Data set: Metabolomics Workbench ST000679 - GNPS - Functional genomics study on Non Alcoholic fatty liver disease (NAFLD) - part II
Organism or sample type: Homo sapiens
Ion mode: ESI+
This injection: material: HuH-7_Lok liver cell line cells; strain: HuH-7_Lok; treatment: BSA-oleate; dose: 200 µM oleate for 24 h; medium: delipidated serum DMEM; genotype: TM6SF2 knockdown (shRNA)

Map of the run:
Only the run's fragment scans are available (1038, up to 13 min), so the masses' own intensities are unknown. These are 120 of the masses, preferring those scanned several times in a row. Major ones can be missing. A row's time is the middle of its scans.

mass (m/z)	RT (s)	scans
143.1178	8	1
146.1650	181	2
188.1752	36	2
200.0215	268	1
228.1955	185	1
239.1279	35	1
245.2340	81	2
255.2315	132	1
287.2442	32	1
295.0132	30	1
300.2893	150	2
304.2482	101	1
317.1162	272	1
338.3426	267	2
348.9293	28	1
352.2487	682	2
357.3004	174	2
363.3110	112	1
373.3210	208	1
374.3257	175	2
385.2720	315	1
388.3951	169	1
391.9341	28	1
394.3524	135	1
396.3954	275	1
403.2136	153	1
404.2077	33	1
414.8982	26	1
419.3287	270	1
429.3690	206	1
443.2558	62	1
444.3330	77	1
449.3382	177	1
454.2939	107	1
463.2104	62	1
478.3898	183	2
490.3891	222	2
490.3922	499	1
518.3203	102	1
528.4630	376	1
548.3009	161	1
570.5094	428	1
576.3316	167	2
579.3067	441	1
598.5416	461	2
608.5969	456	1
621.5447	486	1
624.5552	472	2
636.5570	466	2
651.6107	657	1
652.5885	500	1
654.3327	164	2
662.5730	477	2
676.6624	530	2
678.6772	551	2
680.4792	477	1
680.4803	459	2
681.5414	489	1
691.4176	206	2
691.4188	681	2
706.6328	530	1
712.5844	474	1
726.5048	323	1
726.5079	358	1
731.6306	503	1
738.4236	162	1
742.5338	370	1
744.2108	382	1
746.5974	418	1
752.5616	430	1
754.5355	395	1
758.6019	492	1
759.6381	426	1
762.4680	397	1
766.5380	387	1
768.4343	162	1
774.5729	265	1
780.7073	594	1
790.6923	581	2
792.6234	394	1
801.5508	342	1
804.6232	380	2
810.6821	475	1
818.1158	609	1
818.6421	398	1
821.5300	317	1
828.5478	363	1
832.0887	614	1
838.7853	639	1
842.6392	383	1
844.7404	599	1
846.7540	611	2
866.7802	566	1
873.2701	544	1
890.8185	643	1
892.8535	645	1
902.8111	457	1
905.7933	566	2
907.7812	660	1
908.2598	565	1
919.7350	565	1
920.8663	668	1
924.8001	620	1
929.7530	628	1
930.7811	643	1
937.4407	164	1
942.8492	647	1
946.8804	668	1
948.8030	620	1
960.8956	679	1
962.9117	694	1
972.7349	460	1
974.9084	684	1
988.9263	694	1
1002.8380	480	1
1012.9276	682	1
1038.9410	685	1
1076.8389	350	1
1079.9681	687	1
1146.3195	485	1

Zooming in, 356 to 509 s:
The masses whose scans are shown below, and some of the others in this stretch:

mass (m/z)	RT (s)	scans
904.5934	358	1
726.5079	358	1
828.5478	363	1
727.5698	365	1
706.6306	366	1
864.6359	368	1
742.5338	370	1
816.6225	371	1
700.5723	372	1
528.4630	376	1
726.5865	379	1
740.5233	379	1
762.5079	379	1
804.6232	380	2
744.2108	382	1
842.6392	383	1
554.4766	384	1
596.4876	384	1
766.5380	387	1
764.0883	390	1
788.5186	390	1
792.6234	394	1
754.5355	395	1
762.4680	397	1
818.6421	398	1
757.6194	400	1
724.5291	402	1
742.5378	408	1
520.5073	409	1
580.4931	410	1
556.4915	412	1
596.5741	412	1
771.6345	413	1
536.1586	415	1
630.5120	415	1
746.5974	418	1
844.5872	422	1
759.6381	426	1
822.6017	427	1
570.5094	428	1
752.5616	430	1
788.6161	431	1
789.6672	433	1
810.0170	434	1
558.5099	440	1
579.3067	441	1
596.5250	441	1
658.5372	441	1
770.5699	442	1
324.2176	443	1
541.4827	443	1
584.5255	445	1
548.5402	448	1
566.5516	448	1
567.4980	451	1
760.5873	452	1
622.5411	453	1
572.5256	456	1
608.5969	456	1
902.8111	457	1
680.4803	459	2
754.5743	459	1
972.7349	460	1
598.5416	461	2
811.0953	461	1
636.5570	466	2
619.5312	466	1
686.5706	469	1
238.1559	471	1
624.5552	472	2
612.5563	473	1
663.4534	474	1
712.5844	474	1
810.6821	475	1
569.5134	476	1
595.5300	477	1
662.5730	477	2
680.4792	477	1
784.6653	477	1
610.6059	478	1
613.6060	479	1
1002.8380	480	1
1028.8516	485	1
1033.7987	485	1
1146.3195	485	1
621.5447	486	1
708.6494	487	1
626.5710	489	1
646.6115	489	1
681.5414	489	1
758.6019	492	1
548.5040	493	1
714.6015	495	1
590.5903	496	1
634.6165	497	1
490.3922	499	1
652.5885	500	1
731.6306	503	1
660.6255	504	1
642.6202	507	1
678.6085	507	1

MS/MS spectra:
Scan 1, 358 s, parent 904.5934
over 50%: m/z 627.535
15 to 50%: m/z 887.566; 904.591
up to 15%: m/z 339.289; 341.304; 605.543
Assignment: PI 38:4, C47H83O13P, [M+NH4]+; phosphatidylinositol by its class-specific fragments.
Peaks: 341.304: C21H41O3+ | 627.535: C41H71O4+ | 887.566: C47H84O13P+ (loss of NH3) | 904.591: precursor

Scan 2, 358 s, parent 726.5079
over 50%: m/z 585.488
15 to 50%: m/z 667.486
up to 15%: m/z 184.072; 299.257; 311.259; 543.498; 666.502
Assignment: Lipid: PE 35:4 (C40H72NO8P, [M+H]+).
Peaks: 311.259: C19H35O3+ | 543.498: C33H67O5+ (loss of C7H6NO3P) | 585.488: C38H65O4+ (loss of C2H8NO4P)

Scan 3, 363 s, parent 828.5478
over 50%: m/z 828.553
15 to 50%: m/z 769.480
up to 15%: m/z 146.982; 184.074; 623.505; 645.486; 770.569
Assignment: Likely formula C46H80NO8P ([M+Na]+, ion C46H80NNaO8P+).
Peaks: 769.480: C43H71NaO8P+ (loss of C3H9N) | 828.553: precursor

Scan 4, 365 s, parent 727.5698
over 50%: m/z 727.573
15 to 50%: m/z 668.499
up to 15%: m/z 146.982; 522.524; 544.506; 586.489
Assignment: Tentative formulas, best first: C39H81N2NaO6P+ 0.12. Precursor loses C3H9N to 668.499.

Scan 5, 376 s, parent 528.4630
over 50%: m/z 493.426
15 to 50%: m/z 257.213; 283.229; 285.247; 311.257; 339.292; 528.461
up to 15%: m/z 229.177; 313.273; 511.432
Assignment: The ion is C31H62NO5+. Class: Glycerolipids.
Peaks: 257.213: C15H29O3+ | 283.229: C17H31O3+ | 285.247: C20H31N+• | 311.257: C19H35O3+ | 313.273: C19H37O3+ | 493.426: C31H57O4+ (loss of H2O + NH3) | 528.461: precursor

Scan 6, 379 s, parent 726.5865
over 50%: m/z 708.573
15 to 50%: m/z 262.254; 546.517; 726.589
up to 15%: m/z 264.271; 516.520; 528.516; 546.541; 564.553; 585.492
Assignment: The ion is C42H80NO8+.

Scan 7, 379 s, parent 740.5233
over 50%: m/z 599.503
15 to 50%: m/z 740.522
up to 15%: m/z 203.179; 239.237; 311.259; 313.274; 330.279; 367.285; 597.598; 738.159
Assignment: Lipid: PE 36:4 (C41H74NO8P, [M+H]+). Sum composition; the individual chains are not resolved.
Peaks: 313.274: C19H37O3+ | 599.503: C39H67O4+ (loss of C2H8NO4P) | 740.522: precursor

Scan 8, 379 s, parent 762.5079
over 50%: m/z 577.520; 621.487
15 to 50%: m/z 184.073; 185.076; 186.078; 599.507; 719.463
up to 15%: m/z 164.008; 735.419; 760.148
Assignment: Elutes with scan 7, and the two masses fit one molecule, C41H74NO8P, as [M+H]+ there and [M+Na]+ here. That would make the ion C41H74NNaO8P+.
Peaks: 164.008: C2H8NNaO4P+ | 599.507: C39H67O4+ (loss of C2H7NNaO4P) | 719.463: C39H69NaO8P+ (loss of C2H5N)

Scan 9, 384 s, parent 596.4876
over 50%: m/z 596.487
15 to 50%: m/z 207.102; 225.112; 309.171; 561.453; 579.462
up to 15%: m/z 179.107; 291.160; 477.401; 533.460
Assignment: Best ion formula, uncertain: C35H66NO6+.
Peaks: 179.107: C11H15O2+ | 207.102: C12H15O3+ | 225.112: C12H17O4+ | 291.160: C17H23O4+ | 309.171: C17H25O5+ | 533.460: C34H61O4+ (loss of CH5NO2) | 561.453: C35H61O5+ (loss of H2O + NH3) | 579.462: C35H63O6+ (loss of NH3) | 596.487: precursor

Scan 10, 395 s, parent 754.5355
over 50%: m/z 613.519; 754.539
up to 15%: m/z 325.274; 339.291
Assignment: Best ion formula, uncertain: C42H77NO8P+.
Peaks: 339.291: C21H39O3+ | 613.519: C40H69O4+ (loss of C2H8NO4P) | 754.539: precursor

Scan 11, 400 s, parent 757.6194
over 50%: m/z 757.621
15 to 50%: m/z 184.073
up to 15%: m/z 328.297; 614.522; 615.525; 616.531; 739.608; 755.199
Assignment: SM 38:2;O2, C43H85N2O6P, [M+H]+; sphingomyelin by its class-specific fragments.
Peaks: 184.073: C5H15NO4P+ | 757.621: precursor

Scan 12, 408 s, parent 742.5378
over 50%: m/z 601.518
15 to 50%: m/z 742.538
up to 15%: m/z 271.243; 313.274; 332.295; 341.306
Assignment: Level 3: PE 36:3 | C41H76NO8P | [M+H]+.
Peaks: 313.274: C19H37O3+ | 601.518: C39H69O4+ (loss of C2H8NO4P) | 742.538: precursor

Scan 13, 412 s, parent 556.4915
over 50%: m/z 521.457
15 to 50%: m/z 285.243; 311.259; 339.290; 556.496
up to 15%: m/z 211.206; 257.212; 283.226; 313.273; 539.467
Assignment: diacylglycerol; DG 30:1; C33H62O5; [M+NH4]+.
Peaks: 257.212: C15H29O3+ | 283.226: C17H31O3+ | 285.243: C17H33O3+ | 311.259: C19H35O3+ | 313.273: C19H37O3+ | 339.290: C21H39O3+ | 521.457: C33H61O4+ (loss of H2O + NH3) | 539.467: C33H63O5+ (loss of NH3) | 556.496: precursor

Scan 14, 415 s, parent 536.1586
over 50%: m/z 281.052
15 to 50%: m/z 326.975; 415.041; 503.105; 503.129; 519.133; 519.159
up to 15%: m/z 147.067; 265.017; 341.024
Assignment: Likely siloxane background ion.

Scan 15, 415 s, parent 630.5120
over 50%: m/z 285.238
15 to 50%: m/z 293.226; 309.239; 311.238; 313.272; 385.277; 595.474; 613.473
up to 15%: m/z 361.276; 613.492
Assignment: The ion is C39H68NO5+. A better scan would help confirm this.

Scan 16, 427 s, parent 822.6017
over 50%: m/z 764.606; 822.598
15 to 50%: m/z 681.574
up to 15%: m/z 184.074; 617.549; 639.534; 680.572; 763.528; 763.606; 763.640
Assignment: Best ion formula, uncertain: C47H85NO8P+. This spectrum alone may not be enough to confirm it.

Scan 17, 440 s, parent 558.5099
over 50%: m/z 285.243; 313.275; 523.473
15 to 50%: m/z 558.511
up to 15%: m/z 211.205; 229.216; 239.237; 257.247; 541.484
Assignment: Fragments are those of a diacylglycerol. Mass fits DG 14:0_16:0, C33H64O5, as [M+NH4]+.
Peaks: 285.243: C17H33O3+ | 313.275: C19H37O3+ | 523.473: C33H63O4+ (loss of H2O + NH3) | 541.484: C33H65O5+ (loss of NH3) | 558.511: precursor

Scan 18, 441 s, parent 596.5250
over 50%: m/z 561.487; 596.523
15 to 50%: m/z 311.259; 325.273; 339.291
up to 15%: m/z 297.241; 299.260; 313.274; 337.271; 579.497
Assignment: diacylglycerol; DG 33:2; C36H66O5; [M+NH4]+. Sum composition; the individual chains are not resolved.
Peaks: 299.260: C18H35O3+ | 311.259: C19H35O3+ | 325.273: C20H37O3+ | 339.291: C21H39O3+ | 561.487: C36H65O4+ (loss of H2O + NH3) | 579.497: C36H67O5+ (loss of NH3) | 596.523: precursor

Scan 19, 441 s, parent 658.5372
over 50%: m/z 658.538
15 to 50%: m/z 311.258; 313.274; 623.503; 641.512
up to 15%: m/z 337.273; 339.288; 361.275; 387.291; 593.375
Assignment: DG 38:6, C41H68O5, [M+NH4]+; diacylglycerol by its class-specific fragments.
Peaks: 311.258: C19H35O3+ | 313.274: C19H37O3+ | 337.273: C21H37O3+ | 361.275: C23H37O3+ | 387.291: C25H39O3+ | 623.503: C41H67O4+ (loss of H2O + NH3) | 641.512: C41H69O5+ (loss of NH3) | 658.538: precursor

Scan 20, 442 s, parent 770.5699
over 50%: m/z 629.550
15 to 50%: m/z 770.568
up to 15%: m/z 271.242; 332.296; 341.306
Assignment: The ion is C43H81NO8P+.
Peaks: 341.306: C21H41O3+ | 629.550: C41H73O4+ (loss of C2H8NO4P) | 770.568: precursor

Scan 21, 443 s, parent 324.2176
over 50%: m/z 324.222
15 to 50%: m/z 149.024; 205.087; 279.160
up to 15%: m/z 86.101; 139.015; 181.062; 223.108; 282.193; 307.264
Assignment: Tentative formulas, best first: C18H30NO4+ 0.55. If C18H30NO4+: fragments: 279.160 C16H23O4+, 149.024 C8H5O3+. Precursor loses C2H7N to 279.160.

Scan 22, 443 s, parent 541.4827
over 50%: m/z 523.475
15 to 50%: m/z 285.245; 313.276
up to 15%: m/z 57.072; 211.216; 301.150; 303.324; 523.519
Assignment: Comes out with scan 17, and together they fit one molecule, C33H64O5, as [M+NH4]+ there and [M+H]+ here. That would make the ion C33H65O5+.
Peaks: 313.276: C19H37O3+ | 523.475: C33H63O4+ (loss of H2O)

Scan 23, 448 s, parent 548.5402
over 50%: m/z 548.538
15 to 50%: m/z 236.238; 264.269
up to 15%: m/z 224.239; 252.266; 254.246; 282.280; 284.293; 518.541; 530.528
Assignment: The ion is C36H70NO2+.
Peaks: 236.238: C16H30N+ | 264.269: C18H34N+ | 282.280: C18H36NO+ | 530.528: C36H68NO+ (loss of H2O) | 548.538: precursor

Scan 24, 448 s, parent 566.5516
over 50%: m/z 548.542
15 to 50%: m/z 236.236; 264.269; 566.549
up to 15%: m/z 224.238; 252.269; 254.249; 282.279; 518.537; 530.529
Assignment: Fragments are those of a ceramide. Mass fits Cer 36:1;O2, C36H71NO3, as [M+H]+.
Peaks: 264.269: C18H34N+ | 282.279: C18H36NO+ | 530.529: C36H68NO+ (loss of 2 H2O) | 548.542: C36H70NO2+ (loss of H2O) | 566.549: precursor

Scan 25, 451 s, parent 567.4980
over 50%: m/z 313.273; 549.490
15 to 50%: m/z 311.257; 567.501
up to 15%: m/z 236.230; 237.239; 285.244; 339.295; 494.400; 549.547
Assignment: Likely formula C35H66O5 ([M+H]+, ion C35H67O5+).
Peaks: 311.257: C19H35O3+ | 313.273: C19H37O3+ | 549.490: C35H65O4+ (loss of H2O) | 567.501: precursor

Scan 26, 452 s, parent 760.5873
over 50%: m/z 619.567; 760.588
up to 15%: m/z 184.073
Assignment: The ion is C42H83NO8P+.
Peaks: 184.073: C5H15NO4P+ | 619.567: C40H75O4+ (loss of C2H8NO4P) | 760.588: precursor

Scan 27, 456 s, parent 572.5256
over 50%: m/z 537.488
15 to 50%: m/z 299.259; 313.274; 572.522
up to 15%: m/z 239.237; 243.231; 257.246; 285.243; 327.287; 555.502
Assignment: Lipid: DG 15:0_16:0 (C34H66O5, [M+NH4]+). Branching and the place of the chain on the backbone are not determined.
Peaks: 285.243: C17H33O3+ | 299.259: C18H35O3+ | 313.274: C19H37O3+ | 537.488: C34H65O4+ (loss of H2O + NH3) | 555.502: C34H67O5+ (loss of NH3) | 572.522: precursor

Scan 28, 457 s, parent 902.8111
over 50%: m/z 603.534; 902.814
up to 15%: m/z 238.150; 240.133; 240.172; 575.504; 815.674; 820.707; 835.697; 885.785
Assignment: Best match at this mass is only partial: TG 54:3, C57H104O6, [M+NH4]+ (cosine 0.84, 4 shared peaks).

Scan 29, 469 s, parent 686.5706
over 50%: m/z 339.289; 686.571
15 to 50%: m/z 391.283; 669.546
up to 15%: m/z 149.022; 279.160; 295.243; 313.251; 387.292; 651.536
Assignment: Best ion formula, uncertain: C43H76NO5+.
Peaks: 279.160: C16H23O4+ | 295.243: C22H31+ | 339.289: C21H39O3+ | 387.292: C25H39O3+ | 391.283: C24H39O4+ | 651.536: C43H71O4+ (loss of H2O + NH3) | 669.546: C43H73O5+ (loss of NH3) | 686.571: precursor

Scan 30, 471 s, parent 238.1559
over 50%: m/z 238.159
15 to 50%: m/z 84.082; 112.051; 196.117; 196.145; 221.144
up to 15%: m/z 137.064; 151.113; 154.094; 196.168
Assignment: Precursor loses C2H2O to 196.145.

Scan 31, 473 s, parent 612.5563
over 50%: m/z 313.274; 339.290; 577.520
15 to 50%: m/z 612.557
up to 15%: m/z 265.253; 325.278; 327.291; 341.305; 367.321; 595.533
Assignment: Fragments are those of a diacylglycerol. Mass fits DG 16:0_18:1, C37H70O5, as [M+NH4]+. Chain lengths come from the fragments; sn-positions and double-bond positions are open.
Peaks: 313.274: C19H37O3+ | 339.290: C21H39O3+ | 577.520: C37H69O4+ (loss of H2O + NH3) | 595.533: C37H71O5+ (loss of NH3) | 612.557: precursor

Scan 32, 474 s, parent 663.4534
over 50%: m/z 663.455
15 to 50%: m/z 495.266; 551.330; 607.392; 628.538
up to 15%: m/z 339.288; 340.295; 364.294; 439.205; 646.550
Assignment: Likely formula C42H63O4P ([M+H]+, ion C42H64O4P+).
Peaks: 439.205: C26H32O4P+ | 495.266: C30H40O4P+ (loss of C12H24) | 551.330: C34H48O4P+ (loss of C8H16) | 607.392: C38H56O4P+ (loss of C4H8) | 663.455: precursor
Candidates for C42H63O4P [M+H]+, with the chance of each: Tris(2,4-di-tert-butylphenyl)phosphate, CC(C)(C)c1ccc(OP(=O)(Oc2ccc(C(C)(C)C)cc2C(C)(C)C)Oc2ccc(C(C)(C)C)cc2C(C)(C)C)c(C(C)(C)C)c1 (0.27) | tris(3,5-ditert-butylphenyl) phosphate, CC(C)(C)c1cc(OP(=O)(Oc2cc(C(C)(C)C)cc(C(C)(C)C)c2)Oc2cc(C(C)(C)C)cc(C(C)(C)C)c2)cc(C(C)(C)C)c1 (0.07) | tris(2,3-ditert-butylphenyl) phosphate, CC(C)(C)c1cccc(OP(=O)(Oc2cccc(C(C)(C)C)c2C(C)(C)C)Oc2cccc(C(C)(C)C)c2C(C)(C)C)c1C(C)(C)C (0.05) | tris(2,5-ditert-butylphenyl) phosphate, CC(C)(C)c1ccc(C(C)(C)C)c(OP(=O)(Oc2cc(C(C)(C)C)ccc2C(C)(C)C)Oc2cc(C(C)(C)C)ccc2C(C)(C)C)c1 (0.05) | tris(3,4-ditert-butylphenyl) phosphate, CC(C)(C)c1ccc(OP(=O)(Oc2ccc(C(C)(C)C)c(C(C)(C)C)c2)Oc2ccc(C(C)(C)C)c(C(C)(C)C)c2)cc1C(C)(C)C (0.04) | none of these (0.52)

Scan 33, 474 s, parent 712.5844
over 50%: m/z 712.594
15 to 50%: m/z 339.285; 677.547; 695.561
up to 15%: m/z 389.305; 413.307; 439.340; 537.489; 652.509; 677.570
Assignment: Precursor loses NH3 to 695.561, H2O + NH3 to 677.547.

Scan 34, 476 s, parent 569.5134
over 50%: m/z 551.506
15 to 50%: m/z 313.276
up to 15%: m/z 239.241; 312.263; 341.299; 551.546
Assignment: Best ion formula, uncertain: C35H69O5+.
Peaks: 551.506: C35H67O4+ (loss of H2O)

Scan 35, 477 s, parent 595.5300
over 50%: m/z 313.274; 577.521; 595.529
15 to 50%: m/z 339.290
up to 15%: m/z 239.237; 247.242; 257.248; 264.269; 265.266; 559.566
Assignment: Comes out with scan 31, and the two masses fit one molecule, C37H70O5, as [M+NH4]+ there and [M+H]+ here. So this ion is probably C37H71O5+.
Peaks: 313.274: C19H37O3+ | 339.290: C21H39O3+ | 577.521: C37H69O4+ (loss of H2O) | 595.529: precursor

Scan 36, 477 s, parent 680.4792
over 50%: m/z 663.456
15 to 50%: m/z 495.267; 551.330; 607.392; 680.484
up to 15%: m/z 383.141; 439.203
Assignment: Elutes with scan 32, and the two masses fit one molecule, C42H63O4P, as [M+H]+ there and [M+NH4]+ here. [M+NH4]+ of C42H63O4P, probably Tris(2,4-di-tert-butylphenyl)phosphate, CC(C)(C)c1ccc(OP(=O)(Oc2ccc(C(C)(C)C)cc2C(C)(C)C)Oc2ccc(C(C)(C)C)cc2C(C)(C)C)c(C(C)(C)C)c1. Class: Organic phosphoric acids and derivatives.
Peaks: 439.203: C26H32O4P+ | 495.267: C30H40O4P+ (loss of C12H27N) | 551.330: C34H48O4P+ (loss of C8H19N) | 607.392: C38H56O4P+ (loss of C4H11N) | 663.456: C42H64O4P+ (loss of NH3) | 680.484: precursor
Candidates for C42H63O4P [M+NH4]+, with the chance of each: Tris(2,4-di-tert-butylphenyl)phosphate, CC(C)(C)c1ccc(OP(=O)(Oc2ccc(C(C)(C)C)cc2C(C)(C)C)Oc2ccc(C(C)(C)C)cc2C(C)(C)C)c(C(C)(C)C)c1 (0.73) | tris(3,5-ditert-butylphenyl) phosphate, CC(C)(C)c1cc(OP(=O)(Oc2cc(C(C)(C)C)cc(C(C)(C)C)c2)Oc2cc(C(C)(C)C)cc(C(C)(C)C)c2)cc(C(C)(C)C)c1 (0.04) | none of these (0.23)

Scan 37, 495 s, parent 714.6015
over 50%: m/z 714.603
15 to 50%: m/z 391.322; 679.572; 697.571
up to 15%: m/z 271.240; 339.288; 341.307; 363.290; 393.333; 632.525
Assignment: The ion is C45H80NO5+.

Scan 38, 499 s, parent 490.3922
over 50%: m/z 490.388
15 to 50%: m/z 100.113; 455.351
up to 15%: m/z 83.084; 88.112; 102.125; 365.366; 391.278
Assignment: Tentative formulas, best first: C30H52NO4+ 0.22. Fragments with one fitting formula: 100.113 C6H14N+, 88.112 C5H14N+.

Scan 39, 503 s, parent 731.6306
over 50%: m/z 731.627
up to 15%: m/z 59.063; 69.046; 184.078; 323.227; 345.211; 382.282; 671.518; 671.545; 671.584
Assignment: The ion is C45H83N2O5+. This ion alone may not settle the call.

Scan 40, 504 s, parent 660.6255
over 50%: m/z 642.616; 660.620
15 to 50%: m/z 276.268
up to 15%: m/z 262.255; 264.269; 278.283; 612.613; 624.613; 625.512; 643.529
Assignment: Tentative formulas, best first: C41H83NNaO3+ 0.08. Precursor loses H2O to 642.616.

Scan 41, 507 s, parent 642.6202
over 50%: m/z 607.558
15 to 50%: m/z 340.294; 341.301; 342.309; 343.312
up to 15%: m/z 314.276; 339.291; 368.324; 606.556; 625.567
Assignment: Best ion formula, uncertain: C43H80NO2+. This ion alone may not settle the call. Some main peaks are unassigned, so the spectrum may be mixed.

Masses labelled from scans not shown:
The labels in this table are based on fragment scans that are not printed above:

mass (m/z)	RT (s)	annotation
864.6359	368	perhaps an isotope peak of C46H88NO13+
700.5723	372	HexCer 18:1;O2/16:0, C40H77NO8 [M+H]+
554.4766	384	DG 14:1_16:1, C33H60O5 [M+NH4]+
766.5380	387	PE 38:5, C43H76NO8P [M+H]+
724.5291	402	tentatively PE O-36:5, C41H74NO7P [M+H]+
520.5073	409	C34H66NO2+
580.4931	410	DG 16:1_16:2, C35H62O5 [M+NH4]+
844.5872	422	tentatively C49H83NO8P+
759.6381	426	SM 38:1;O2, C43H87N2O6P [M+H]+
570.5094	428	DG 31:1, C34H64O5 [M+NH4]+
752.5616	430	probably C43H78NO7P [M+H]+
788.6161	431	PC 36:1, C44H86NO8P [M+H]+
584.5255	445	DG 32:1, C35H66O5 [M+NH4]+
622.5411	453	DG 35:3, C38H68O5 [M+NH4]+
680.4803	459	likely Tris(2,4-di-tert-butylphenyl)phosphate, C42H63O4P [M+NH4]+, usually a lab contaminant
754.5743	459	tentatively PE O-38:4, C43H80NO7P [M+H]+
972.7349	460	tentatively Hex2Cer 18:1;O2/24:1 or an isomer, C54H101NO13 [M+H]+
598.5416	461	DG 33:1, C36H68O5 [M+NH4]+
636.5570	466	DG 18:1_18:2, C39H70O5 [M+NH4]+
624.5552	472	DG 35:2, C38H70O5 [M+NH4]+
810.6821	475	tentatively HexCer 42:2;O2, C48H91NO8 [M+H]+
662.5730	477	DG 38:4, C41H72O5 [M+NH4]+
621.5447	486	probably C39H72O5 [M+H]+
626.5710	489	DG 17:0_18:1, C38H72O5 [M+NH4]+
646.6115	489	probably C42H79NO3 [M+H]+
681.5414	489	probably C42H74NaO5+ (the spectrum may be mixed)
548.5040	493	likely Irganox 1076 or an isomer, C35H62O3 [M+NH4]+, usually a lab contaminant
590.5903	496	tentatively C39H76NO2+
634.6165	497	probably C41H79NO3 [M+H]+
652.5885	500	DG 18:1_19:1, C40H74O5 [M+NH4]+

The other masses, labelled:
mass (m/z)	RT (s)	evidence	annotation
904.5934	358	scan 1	PI 38:4, C47H83O13P [M+NH4]+
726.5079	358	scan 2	PE 35:4, C40H72NO8P [M+H]+
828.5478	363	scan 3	probably C46H80NO8P [M+Na]+
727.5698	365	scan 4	not assigned
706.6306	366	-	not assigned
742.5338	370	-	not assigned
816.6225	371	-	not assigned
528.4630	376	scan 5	C31H62NO5+
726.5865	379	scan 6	probably C42H80NO8+
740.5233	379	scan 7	PE 36:4, C41H74NO8P [M+H]+
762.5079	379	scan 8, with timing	probably [M+Na]+ of the molecule that gives 740.5233 (PE 36:4)
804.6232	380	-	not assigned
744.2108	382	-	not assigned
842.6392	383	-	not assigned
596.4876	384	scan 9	tentatively C35H66NO6+
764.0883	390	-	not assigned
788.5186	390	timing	probably [M+Na]+ of the molecule that gives 766.5380 (PE 38:5)
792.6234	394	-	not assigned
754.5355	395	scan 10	tentatively C42H77NO8P+
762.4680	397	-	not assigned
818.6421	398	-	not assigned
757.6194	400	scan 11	SM 38:2;O2, C43H85N2O6P [M+H]+
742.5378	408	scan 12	PE 36:3, C41H76NO8P [M+H]+
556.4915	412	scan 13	DG 30:1, C33H62O5 [M+NH4]+
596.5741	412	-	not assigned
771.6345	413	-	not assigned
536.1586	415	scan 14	probably a siloxane background ion
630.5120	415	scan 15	probably C39H68NO5+
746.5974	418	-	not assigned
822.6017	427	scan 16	tentatively C47H85NO8P+
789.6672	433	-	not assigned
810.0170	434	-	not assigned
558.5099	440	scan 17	DG 14:0_16:0, C33H64O5 [M+NH4]+
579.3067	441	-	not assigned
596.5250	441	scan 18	DG 33:2, C36H66O5 [M+NH4]+
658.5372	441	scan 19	DG 38:6, C41H68O5 [M+NH4]+
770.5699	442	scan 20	C43H81NO8P+
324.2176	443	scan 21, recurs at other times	not assigned (perhaps background, or a peak's tail)
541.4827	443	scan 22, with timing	probably [M+H]+ of the molecule that gives 558.5099 (DG 14:0_16:0)
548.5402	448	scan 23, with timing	probably [M+H-H2O]+ of the molecule that gives 566.5516 (Cer 36:1;O2)
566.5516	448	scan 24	Cer 36:1;O2, C36H71NO3 [M+H]+
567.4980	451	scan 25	probably C35H66O5 [M+H]+
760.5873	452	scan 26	C42H83NO8P+
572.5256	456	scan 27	DG 15:0_16:0, C34H66O5 [M+NH4]+
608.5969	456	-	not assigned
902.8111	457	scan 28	not assigned
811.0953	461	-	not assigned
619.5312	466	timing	probably [M+H]+ of the molecule that gives 636.5570 (DG 18:1_18:2)
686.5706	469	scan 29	tentatively C43H76NO5+
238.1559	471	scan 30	not assigned
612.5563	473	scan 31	DG 16:0_18:1, C37H70O5 [M+NH4]+
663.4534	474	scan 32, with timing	probably [M+H]+ of the molecule that gives 680.4792 (likely Tris(2,4-di-tert-butylphenyl)phosphate), usually a lab contaminant
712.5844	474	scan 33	not assigned
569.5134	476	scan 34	tentatively C35H69O5+
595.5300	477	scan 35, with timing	probably [M+H]+ of the molecule that gives 612.5563 (DG 16:0_18:1)
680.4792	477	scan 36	likely Tris(2,4-di-tert-butylphenyl)phosphate, C42H63O4P [M+NH4]+, usually a lab contaminant
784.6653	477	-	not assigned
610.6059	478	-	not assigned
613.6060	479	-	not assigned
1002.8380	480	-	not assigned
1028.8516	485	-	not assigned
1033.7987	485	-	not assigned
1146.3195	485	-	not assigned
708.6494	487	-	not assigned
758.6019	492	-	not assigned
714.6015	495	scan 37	probably C45H80NO5+
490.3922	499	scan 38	not assigned
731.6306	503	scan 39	probably C45H83N2O5+
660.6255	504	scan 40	not assigned
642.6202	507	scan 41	tentatively C43H80NO2+ (the spectrum may be mixed)
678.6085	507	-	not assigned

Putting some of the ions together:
- At 379 s, 2 masses probably come from one molecule, PE 36:4 (C41H74NO8P): 740.5233 [M+H]+ and 762.5079 [M+Na]+.
- At 387 s, 2 masses probably come from one molecule, PE 38:5 (C43H76NO8P): 766.5380 [M+H]+ and 788.5186 [M+Na]+.
- At 440 s, 2 masses probably come from one molecule, DG 14:0_16:0 (C33H64O5): 558.5099 [M+NH4]+ and 541.4827 [M+H]+.
- At 448 s, 2 masses probably come from one molecule, Cer 36:1;O2 (C36H71NO3): 566.5516 [M+H]+ and 548.5402 [M+H-H2O]+.
- At 466 s, 2 masses probably come from one molecule, DG 18:1_18:2 (C39H70O5): 636.5570 [M+NH4]+ and 619.5312 [M+H]+.
- At 473 s, 2 masses probably come from one molecule, DG 16:0_18:1 (C37H70O5): 612.5563 [M+NH4]+ and 595.5300 [M+H]+.
- At 477 s, 2 masses probably come from one molecule, likely Tris(2,4-di-tert-butylphenyl)phosphate (C42H63O4P), usually a lab contaminant: 680.4792 [M+NH4]+ and 663.4534 [M+H]+.